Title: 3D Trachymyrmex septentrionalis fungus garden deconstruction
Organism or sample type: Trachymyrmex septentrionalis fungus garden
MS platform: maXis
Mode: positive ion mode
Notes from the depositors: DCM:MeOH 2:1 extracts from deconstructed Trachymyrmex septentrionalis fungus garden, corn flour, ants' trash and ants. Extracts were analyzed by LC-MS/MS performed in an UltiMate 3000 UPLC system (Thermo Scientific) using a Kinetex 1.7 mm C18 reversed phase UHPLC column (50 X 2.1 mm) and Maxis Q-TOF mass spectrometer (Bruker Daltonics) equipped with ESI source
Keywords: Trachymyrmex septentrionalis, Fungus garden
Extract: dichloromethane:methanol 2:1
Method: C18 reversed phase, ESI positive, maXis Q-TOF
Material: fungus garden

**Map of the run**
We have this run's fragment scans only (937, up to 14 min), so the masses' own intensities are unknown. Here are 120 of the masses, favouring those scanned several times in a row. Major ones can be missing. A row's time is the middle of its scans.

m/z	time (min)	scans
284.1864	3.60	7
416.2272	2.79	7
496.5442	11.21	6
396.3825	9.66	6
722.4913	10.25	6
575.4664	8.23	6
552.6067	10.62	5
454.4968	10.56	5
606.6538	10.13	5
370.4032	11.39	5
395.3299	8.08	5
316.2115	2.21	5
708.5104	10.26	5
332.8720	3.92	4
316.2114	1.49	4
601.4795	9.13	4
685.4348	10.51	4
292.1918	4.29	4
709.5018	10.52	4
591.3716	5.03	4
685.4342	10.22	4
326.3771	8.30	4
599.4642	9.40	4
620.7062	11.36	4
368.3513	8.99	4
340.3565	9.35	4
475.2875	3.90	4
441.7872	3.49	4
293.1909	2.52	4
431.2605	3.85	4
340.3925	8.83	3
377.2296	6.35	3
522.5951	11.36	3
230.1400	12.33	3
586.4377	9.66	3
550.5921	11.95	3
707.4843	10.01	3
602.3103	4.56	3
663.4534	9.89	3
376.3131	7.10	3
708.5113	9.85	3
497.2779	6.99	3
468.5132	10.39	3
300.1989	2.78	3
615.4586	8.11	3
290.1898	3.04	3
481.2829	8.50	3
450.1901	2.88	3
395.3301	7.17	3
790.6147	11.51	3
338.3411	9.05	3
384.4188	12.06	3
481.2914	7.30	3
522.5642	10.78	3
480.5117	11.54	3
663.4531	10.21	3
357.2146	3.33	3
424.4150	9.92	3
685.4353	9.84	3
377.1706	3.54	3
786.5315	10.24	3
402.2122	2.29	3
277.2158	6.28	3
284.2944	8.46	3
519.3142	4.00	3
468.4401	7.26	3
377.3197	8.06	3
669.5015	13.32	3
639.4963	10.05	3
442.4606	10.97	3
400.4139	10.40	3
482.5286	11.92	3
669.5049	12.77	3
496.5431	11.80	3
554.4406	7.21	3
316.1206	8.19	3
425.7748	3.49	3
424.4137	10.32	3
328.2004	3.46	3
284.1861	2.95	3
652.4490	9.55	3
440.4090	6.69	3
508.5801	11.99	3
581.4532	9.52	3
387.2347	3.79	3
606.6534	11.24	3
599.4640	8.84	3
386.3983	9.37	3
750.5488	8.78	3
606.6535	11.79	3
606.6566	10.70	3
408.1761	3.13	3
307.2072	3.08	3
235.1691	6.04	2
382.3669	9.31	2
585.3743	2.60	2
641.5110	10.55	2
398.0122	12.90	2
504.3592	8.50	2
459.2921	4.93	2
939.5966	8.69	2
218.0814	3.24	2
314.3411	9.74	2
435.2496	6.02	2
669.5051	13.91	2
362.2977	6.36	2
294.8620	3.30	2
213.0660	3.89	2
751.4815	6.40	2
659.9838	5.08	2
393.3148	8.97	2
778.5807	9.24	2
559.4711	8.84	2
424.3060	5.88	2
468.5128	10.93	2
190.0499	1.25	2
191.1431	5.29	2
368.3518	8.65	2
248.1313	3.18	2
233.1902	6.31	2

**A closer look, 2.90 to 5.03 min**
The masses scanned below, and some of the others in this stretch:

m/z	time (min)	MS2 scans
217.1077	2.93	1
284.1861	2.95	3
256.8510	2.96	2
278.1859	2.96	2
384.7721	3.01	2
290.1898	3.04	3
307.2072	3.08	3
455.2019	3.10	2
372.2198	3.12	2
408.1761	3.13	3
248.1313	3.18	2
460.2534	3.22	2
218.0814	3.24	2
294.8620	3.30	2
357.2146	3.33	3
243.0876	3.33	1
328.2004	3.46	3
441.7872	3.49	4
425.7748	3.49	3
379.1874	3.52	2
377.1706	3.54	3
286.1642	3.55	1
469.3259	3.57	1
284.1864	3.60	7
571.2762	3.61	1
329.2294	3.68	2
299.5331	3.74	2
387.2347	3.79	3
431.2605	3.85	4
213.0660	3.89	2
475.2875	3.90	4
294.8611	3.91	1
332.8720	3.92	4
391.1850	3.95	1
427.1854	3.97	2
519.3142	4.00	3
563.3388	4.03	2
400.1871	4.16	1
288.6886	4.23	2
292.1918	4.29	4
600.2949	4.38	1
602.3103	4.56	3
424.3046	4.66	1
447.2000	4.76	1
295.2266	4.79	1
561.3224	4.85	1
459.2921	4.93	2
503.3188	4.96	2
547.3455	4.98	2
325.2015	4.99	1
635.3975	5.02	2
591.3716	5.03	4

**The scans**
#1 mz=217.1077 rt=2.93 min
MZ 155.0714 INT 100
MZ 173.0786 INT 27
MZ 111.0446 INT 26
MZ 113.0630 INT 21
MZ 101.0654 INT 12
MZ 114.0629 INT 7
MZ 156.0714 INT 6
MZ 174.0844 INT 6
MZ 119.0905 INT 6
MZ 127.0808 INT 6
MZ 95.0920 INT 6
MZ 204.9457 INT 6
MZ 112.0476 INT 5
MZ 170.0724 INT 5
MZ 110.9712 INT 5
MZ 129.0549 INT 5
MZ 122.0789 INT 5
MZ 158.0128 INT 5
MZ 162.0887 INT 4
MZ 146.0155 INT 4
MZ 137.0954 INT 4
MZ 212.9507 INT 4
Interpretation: Tentative composition C10H17O5+. The call may need more than this one scan. Confidence 0.62.
Ranked candidates: Lactone G (AA-DEG), O=C1CCCCC(=O)OCCOCCO1 as [M+H]+, p=0.23; bis(2-hydroxyethyl) hexanedioate, O=C(CCCCC(=O)OCCO)OCCO as [M+H-H2O]+, p=0.09; other, p=0.68
Peak formulas, by exact mass: 111.0446: C6H7O2+; 129.0549: C6H9O3+ (loss of C4H8O2); 155.0714: C8H11O3+ (loss of C2H6O2)

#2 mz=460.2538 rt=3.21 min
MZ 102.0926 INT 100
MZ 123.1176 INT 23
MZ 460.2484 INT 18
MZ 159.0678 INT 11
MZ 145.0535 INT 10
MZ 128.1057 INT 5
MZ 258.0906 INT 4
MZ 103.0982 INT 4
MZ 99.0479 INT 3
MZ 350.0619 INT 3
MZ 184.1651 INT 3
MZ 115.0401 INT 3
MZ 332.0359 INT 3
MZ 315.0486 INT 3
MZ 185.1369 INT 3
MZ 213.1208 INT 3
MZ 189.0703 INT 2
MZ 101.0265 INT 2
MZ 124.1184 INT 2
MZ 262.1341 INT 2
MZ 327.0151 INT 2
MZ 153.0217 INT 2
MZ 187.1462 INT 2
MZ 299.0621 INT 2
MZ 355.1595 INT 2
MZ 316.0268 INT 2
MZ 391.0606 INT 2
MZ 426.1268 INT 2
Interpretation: Low-mass fragments fit 123.1176 C9H15+, 102.0926 C5H12NO+. Formula: undetermined. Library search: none.

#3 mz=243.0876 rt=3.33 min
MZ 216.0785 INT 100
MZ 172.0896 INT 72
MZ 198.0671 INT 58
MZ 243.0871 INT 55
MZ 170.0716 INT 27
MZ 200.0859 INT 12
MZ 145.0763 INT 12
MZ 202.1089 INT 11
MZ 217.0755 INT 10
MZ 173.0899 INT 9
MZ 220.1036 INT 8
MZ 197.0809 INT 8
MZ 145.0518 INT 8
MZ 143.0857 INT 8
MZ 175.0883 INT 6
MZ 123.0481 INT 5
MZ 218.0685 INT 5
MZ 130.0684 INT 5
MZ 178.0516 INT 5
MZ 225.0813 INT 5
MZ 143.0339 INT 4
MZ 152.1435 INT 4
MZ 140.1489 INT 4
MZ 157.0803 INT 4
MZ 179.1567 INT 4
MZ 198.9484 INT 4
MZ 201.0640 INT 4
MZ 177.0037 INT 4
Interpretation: Likely lumichrome, Cc1cc2nc3[nH]c(=O)[nH]c(=O)c3nc2cc1C (C12H10N4O2, [M+H]+). Confidence 0.84. Likely class: Pteridines and derivatives.
Ranked candidates for C12H10N4O2 [M+H]+: lumichrome, Cc1cc2nc3[nH]c(=O)[nH]c(=O)c3nc2cc1C, p=0.84; other, p=0.16
Peak formulas, by exact mass: 145.0518: C7H5N4+ (loss of C5H6O2); 145.0763: C9H9N2+ (loss of C3H2N2O2); 170.0716: C10H8N3+ (loss of C2H3NO2); 175.0883: C10H11N2O+ (loss of C2N2O); 198.0671: C11H8N3O+ (loss of CH3NO); 216.0785: C11H10N3O2+ (loss of HCN); 243.0871: precursor

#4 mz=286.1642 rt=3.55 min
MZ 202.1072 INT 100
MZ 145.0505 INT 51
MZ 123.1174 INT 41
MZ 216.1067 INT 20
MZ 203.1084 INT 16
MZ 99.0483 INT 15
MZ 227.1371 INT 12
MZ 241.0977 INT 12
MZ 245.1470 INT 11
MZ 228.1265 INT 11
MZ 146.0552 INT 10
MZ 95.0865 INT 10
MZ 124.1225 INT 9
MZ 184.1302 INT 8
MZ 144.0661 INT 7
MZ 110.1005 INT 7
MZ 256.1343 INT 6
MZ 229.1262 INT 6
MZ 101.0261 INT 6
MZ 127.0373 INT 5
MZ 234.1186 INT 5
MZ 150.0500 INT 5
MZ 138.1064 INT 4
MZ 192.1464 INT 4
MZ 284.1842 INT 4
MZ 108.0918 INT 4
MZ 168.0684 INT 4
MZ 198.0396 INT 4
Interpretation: Low-mass fragments fit 144.0661 C6H10NO3+, 123.1174 C9H15+, 95.0865 C7H11+. Formula: undetermined. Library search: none.

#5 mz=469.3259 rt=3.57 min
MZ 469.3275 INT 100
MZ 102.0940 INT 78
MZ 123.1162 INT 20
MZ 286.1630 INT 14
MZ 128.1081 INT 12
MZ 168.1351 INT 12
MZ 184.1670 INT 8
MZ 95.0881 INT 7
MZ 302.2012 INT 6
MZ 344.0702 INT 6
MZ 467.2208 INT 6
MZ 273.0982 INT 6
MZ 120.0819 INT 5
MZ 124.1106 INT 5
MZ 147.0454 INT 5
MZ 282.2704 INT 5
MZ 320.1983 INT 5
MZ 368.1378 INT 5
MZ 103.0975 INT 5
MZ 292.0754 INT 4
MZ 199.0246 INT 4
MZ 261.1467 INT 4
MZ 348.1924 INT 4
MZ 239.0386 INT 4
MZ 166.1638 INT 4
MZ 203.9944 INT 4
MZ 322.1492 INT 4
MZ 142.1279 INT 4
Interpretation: Low-mass fragments fit 128.1081 C7H14NO+, 120.0819 C8H10N+. Formula: undetermined. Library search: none.

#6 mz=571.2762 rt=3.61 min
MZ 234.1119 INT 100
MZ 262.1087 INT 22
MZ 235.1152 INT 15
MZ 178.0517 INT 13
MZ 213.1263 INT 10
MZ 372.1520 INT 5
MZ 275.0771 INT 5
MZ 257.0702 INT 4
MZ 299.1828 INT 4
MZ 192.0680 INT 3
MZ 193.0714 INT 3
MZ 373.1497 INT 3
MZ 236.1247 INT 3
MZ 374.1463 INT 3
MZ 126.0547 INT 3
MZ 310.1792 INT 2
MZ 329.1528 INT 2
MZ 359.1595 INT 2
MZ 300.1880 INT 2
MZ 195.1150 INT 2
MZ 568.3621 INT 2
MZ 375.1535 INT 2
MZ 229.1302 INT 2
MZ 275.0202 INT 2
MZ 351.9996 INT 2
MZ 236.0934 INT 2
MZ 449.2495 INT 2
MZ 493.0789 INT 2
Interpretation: Tentative composition C29H39N4O8+. Confidence 0.68.
Peak formulas, by exact mass: 178.0517: C9H8NO3+; 213.1263: C13H15N3+•; 257.0702: C17H9N2O+; 262.1087: C14H16NO4+; 299.1828: C11H27N2O7+

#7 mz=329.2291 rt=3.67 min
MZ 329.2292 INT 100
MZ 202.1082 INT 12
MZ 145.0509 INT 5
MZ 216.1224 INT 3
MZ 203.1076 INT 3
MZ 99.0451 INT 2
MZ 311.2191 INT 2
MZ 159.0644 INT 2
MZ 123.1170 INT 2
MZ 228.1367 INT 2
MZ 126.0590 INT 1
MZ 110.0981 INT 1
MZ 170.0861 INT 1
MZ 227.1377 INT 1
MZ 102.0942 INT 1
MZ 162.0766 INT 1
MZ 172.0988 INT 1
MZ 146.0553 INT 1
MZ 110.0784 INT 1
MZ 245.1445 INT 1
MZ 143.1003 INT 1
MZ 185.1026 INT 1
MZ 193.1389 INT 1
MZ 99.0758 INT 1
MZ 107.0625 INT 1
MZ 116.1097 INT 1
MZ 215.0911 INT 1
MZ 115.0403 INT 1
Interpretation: Precursor loses H2O to 311.2191. Low-mass fragments fit 123.1170 C9H15+, 115.0403 C5H7O3+, 99.0451 C5H7O2+. Formula: undetermined. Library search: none.

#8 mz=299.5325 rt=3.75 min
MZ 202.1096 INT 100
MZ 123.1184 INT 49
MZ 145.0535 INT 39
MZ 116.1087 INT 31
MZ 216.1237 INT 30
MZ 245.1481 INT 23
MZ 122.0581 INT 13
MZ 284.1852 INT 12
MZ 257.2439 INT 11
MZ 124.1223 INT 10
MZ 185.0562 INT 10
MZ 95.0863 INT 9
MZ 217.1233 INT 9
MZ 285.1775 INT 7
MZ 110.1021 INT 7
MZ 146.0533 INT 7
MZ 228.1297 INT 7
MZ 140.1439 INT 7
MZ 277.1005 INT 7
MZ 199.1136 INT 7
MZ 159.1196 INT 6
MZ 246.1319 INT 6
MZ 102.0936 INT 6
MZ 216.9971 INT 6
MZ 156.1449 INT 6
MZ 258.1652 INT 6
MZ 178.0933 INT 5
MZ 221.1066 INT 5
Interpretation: Low-mass fragments fit 95.0863 C7H11+. Formula: undetermined. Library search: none.

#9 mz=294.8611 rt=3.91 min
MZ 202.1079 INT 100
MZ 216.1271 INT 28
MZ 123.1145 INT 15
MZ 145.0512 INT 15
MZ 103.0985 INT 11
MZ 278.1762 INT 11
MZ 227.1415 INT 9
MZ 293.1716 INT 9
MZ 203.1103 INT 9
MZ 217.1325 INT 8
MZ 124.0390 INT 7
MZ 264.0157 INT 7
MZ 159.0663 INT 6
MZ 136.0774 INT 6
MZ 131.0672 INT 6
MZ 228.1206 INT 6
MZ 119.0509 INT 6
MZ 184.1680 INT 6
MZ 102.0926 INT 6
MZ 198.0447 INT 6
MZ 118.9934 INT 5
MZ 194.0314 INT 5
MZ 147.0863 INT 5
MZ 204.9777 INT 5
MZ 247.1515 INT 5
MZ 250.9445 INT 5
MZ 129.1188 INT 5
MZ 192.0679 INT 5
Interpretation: Formula: undetermined. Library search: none.

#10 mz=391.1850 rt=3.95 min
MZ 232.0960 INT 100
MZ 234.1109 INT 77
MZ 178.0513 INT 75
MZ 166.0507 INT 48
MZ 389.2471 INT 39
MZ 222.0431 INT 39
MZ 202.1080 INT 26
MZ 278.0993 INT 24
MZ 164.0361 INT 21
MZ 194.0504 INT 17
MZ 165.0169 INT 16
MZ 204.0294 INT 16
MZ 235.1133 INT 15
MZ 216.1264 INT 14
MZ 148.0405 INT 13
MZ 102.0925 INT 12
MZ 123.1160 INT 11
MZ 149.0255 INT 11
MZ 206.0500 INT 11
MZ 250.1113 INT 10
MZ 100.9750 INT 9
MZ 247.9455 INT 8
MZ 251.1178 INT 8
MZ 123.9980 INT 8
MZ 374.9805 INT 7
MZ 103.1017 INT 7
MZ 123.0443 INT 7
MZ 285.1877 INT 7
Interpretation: Tentative composition C20H27N2O6+. Confidence 0.53.
Peak formulas, by exact mass: 102.0925: C5H12NO+; 123.0443: C7H7O2+; 148.0405: C8H6NO2+; 166.0507: C8H8NO3+; 178.0513: C9H8NO3+; 202.1080: C9H16NO4+; 204.0294: C10H6NO4+; 216.1264: C13H16N2O+•; 285.1877: C19H25O2+

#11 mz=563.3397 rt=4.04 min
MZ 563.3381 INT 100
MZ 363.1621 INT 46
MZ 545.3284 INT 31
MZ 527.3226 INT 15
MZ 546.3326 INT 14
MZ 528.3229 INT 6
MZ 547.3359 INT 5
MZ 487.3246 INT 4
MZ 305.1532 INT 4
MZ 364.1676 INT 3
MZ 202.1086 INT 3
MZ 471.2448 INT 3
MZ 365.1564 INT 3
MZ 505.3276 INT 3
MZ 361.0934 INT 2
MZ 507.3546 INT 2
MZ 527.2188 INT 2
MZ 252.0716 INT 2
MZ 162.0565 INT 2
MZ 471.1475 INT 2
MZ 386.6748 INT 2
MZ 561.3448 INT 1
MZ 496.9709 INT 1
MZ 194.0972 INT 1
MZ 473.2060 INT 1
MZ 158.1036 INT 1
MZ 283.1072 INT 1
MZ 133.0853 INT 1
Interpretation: Precursor loses 2 H2O to 527.3226. Formula: undetermined. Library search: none.

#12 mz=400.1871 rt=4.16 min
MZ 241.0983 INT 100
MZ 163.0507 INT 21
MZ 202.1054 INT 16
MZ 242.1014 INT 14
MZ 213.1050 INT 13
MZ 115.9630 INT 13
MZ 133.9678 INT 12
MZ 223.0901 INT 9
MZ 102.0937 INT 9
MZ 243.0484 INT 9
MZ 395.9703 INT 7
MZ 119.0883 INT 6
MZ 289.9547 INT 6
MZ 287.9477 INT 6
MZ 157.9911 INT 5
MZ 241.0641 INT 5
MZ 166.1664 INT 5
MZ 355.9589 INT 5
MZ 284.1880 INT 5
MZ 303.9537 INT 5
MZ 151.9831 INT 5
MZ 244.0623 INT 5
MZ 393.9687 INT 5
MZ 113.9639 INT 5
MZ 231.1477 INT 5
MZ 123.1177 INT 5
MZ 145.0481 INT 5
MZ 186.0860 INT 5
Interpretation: Ion C21H26N3O5+, likely [M+H]+ of C21H25N3O5; structure open. Confidence 0.84.
Peak formulas, by exact mass: 123.1177: C9H15+; 163.0507: C8H7N2O2+; 241.0983: C14H13N2O2+; 244.0623: C13H10NO4+

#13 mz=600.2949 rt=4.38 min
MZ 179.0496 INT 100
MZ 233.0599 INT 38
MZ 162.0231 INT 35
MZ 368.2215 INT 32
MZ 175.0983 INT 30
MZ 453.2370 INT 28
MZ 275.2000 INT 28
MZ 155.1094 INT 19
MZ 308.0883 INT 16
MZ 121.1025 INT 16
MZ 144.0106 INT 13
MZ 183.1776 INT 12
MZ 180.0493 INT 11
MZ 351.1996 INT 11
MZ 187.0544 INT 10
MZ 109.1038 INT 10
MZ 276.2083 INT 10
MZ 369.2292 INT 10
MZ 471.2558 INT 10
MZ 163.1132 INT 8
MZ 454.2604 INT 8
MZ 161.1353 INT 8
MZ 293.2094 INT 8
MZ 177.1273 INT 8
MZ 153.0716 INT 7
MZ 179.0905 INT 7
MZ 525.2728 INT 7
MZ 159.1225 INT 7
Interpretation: Ion C28H46N3O9S+, likely [M+H]+ of C28H45N3O9S; structure open. Confidence 0.85. Likely class: Carboxylic acids and derivatives.
Ranked candidates for C28H45N3O9S [M+H]+: CCC=CCC=CC(CC(=O)CCCCCCCC(=O)O)SCC(NC(=O)CCC(N)C(=O)O)C(=O)NCC(=O)O (in silico), p=0.10; other, p=0.90
Peak formulas, by exact mass: 121.1025: C9H13+; 161.1353: C9H21S+; 162.0231: C5H8NO3S+; 163.1132: C11H15O+; 175.0983: C8H15O4+; 177.1273: C12H17O+; 180.0493: C9H10NOS+; 276.2083: C16H26N3O+; 293.2094: C13H29N2O5+; 351.1996: C20H31O3S+; 369.2292: C20H33O6+; 471.2558: C23H39N2O6S+

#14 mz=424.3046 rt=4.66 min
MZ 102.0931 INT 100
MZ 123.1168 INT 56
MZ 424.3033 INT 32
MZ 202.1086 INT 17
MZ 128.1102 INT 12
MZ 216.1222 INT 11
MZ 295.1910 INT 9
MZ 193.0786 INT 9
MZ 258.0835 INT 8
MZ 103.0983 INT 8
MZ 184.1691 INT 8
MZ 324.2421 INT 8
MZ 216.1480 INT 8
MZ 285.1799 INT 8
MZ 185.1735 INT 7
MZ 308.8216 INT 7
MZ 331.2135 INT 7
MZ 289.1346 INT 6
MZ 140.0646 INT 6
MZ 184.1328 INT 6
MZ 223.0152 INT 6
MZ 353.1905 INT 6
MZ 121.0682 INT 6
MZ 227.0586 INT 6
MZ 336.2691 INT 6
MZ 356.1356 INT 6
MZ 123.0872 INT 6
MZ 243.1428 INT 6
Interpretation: Tentative composition C24H42NO5+.

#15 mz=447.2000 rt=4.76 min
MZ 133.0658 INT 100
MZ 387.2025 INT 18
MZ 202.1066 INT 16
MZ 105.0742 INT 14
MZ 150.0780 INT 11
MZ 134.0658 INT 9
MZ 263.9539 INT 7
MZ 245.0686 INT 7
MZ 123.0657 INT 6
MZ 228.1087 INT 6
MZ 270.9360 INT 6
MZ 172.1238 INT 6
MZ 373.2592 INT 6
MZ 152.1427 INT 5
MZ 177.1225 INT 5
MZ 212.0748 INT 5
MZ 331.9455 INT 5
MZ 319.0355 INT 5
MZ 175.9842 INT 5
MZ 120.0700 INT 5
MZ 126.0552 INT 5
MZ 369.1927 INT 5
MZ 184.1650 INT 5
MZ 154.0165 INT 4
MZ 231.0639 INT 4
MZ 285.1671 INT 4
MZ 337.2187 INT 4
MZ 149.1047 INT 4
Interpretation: Tentative composition C24H31O8+. Confidence 0.87.
Ranked candidates for C24H30O8 [M+H]+: Cc1ccc(C(=O)C(O)(C(=O)c2ccc(C)c(C)c2)C(O)C(O)C(O)C(O)CO)cc1C, p=0.06; Cc1cccc(C(=O)C(O)(C(=O)c2cccc(C)c2C)C(O)C(O)C(O)C(O)CO)c1C, p=0.05; other, p=0.89
Peak formulas, by exact mass: 123.0657: C4H11O4+; 133.0658: C9H9O+

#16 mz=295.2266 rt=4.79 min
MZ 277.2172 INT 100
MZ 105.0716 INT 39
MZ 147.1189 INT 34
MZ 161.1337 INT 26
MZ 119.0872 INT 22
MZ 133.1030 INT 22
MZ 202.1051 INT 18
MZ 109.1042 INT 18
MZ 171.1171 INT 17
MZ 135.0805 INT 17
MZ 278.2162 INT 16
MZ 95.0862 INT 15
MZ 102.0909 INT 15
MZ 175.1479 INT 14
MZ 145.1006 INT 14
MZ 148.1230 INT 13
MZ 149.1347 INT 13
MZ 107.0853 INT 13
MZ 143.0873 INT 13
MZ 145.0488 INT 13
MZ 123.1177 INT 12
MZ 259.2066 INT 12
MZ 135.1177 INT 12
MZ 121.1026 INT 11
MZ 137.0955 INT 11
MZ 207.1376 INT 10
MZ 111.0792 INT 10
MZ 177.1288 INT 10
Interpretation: Composition C18H31O3+; not identified further. A better scan would help confirm this. Confidence 0.97.
Peak formulas, by exact mass: 95.0862: C7H11+; 107.0853: C8H11+; 121.1026: C9H13+; 123.1177: C9H15+; 135.0805: C9H11O+; 135.1177: C10H15+; 137.0955: C9H13O+; 145.1006: C11H13+; 161.1337: C12H17+; 175.1479: C13H19+; 177.1288: C12H17O+; 207.1376: C13H19O2+ (loss of C5H12O); 259.2066: C18H27O+ (loss of 2 H2O); 277.2172: C18H29O2+ (loss of H2O)

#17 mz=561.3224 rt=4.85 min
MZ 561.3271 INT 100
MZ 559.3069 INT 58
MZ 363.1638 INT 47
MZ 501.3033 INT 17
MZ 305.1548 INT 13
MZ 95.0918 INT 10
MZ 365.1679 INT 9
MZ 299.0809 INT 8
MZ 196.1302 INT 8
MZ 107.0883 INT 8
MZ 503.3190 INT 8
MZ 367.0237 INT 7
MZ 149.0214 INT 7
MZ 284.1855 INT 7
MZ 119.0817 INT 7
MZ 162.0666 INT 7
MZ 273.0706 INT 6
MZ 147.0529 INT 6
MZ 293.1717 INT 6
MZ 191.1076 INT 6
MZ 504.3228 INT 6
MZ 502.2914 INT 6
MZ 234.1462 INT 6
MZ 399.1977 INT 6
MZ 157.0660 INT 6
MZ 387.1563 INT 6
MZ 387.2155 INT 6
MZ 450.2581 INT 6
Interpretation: Precursor loses C2H4O2 to 501.3033. Low-mass fragments fit 119.0817 C4H11N2O2+. Formula: undetermined. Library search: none.

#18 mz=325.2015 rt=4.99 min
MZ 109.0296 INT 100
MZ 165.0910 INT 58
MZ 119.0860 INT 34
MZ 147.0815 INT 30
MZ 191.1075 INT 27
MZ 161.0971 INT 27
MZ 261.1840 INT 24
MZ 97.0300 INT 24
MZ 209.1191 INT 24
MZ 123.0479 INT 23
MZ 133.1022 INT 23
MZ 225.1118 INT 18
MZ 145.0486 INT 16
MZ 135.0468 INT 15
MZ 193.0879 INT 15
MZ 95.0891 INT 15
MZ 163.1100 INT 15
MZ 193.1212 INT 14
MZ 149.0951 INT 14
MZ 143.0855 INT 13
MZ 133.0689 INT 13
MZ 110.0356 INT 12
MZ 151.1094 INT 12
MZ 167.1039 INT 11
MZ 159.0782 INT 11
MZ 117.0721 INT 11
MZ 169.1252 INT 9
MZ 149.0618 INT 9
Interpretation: Tentative composition C18H29O5+. A better scan would help confirm this. Confidence 0.89.
Peak formulas, by exact mass: 109.0296: C6H5O2+; 119.0860: C9H11+; 133.1022: C10H13+; 143.0855: C11H11+; 147.0815: C10H11O+; 161.0971: C11H13O+; 165.0910: C10H13O2+; 191.1075: C12H15O2+; 193.0879: C11H13O3+; 209.1191: C12H17O3+; 225.1118: C12H17O4+; 261.1840: C17H25O2+ (loss of CH2O2 + H2O)

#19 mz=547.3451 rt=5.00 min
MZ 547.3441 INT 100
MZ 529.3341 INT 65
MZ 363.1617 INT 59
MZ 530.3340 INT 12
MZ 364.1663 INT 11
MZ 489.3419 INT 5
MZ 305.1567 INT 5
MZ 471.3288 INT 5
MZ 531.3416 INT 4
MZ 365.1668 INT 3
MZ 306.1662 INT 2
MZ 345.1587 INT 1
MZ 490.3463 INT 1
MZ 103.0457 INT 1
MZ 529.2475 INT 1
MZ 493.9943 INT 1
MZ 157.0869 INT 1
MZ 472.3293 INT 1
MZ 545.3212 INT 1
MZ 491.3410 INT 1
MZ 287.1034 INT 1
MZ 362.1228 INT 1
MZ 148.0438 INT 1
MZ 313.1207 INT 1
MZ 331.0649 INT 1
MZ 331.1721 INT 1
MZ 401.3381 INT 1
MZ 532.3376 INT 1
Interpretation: Formula: undetermined. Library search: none.

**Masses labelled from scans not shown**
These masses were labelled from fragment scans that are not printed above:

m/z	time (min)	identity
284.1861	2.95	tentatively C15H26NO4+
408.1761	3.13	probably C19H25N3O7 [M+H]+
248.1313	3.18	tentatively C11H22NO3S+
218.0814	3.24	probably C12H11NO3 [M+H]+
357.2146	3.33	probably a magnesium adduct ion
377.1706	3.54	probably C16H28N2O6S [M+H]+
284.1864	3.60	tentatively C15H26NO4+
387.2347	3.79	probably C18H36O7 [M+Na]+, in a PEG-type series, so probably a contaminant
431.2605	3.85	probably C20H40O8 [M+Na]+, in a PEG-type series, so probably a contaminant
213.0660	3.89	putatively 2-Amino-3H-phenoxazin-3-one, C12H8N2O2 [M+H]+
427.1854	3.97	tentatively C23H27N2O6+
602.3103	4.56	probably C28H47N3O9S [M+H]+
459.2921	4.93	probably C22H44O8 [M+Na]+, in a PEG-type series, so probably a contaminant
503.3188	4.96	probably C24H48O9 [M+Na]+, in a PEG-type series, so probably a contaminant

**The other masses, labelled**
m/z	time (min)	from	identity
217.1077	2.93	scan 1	tentatively C10H17O5+
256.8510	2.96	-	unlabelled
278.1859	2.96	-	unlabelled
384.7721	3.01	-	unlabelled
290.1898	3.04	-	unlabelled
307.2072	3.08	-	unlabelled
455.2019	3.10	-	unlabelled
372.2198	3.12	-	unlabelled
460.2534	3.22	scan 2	unlabelled
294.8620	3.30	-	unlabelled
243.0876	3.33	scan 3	likely lumichrome, C12H10N4O2 [M+H]+
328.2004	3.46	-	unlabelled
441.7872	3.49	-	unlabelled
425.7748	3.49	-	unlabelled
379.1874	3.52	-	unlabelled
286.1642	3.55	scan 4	unlabelled
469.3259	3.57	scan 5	unlabelled
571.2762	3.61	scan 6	tentatively C29H39N4O8+
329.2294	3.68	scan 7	unlabelled
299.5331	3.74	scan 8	unlabelled
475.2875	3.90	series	probably an ethoxylated polymer, in a series with steps of C2H4O
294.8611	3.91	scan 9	unlabelled
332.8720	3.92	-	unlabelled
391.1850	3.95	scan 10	tentatively C20H27N2O6+
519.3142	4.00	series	probably an ethoxylated polymer, in a series with steps of C2H4O
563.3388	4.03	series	probably an ethoxylated polymer, in a series with steps of C2H4O
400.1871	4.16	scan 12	probably C21H25N3O5 [M+H]+
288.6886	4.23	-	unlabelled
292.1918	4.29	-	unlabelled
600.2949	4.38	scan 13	probably C28H45N3O9S [M+H]+
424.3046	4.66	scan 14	tentatively C24H42NO5+
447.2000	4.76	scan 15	tentatively C24H31O8+
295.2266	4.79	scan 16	probably C18H31O3+
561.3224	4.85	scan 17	unlabelled
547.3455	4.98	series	probably an ethoxylated polymer, in a series with steps of C2H4O
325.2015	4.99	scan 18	tentatively C18H29O5+
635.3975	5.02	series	probably an ethoxylated polymer, in a series with steps of C2H4O
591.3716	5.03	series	probably an ethoxylated polymer, in a series with steps of C2H4O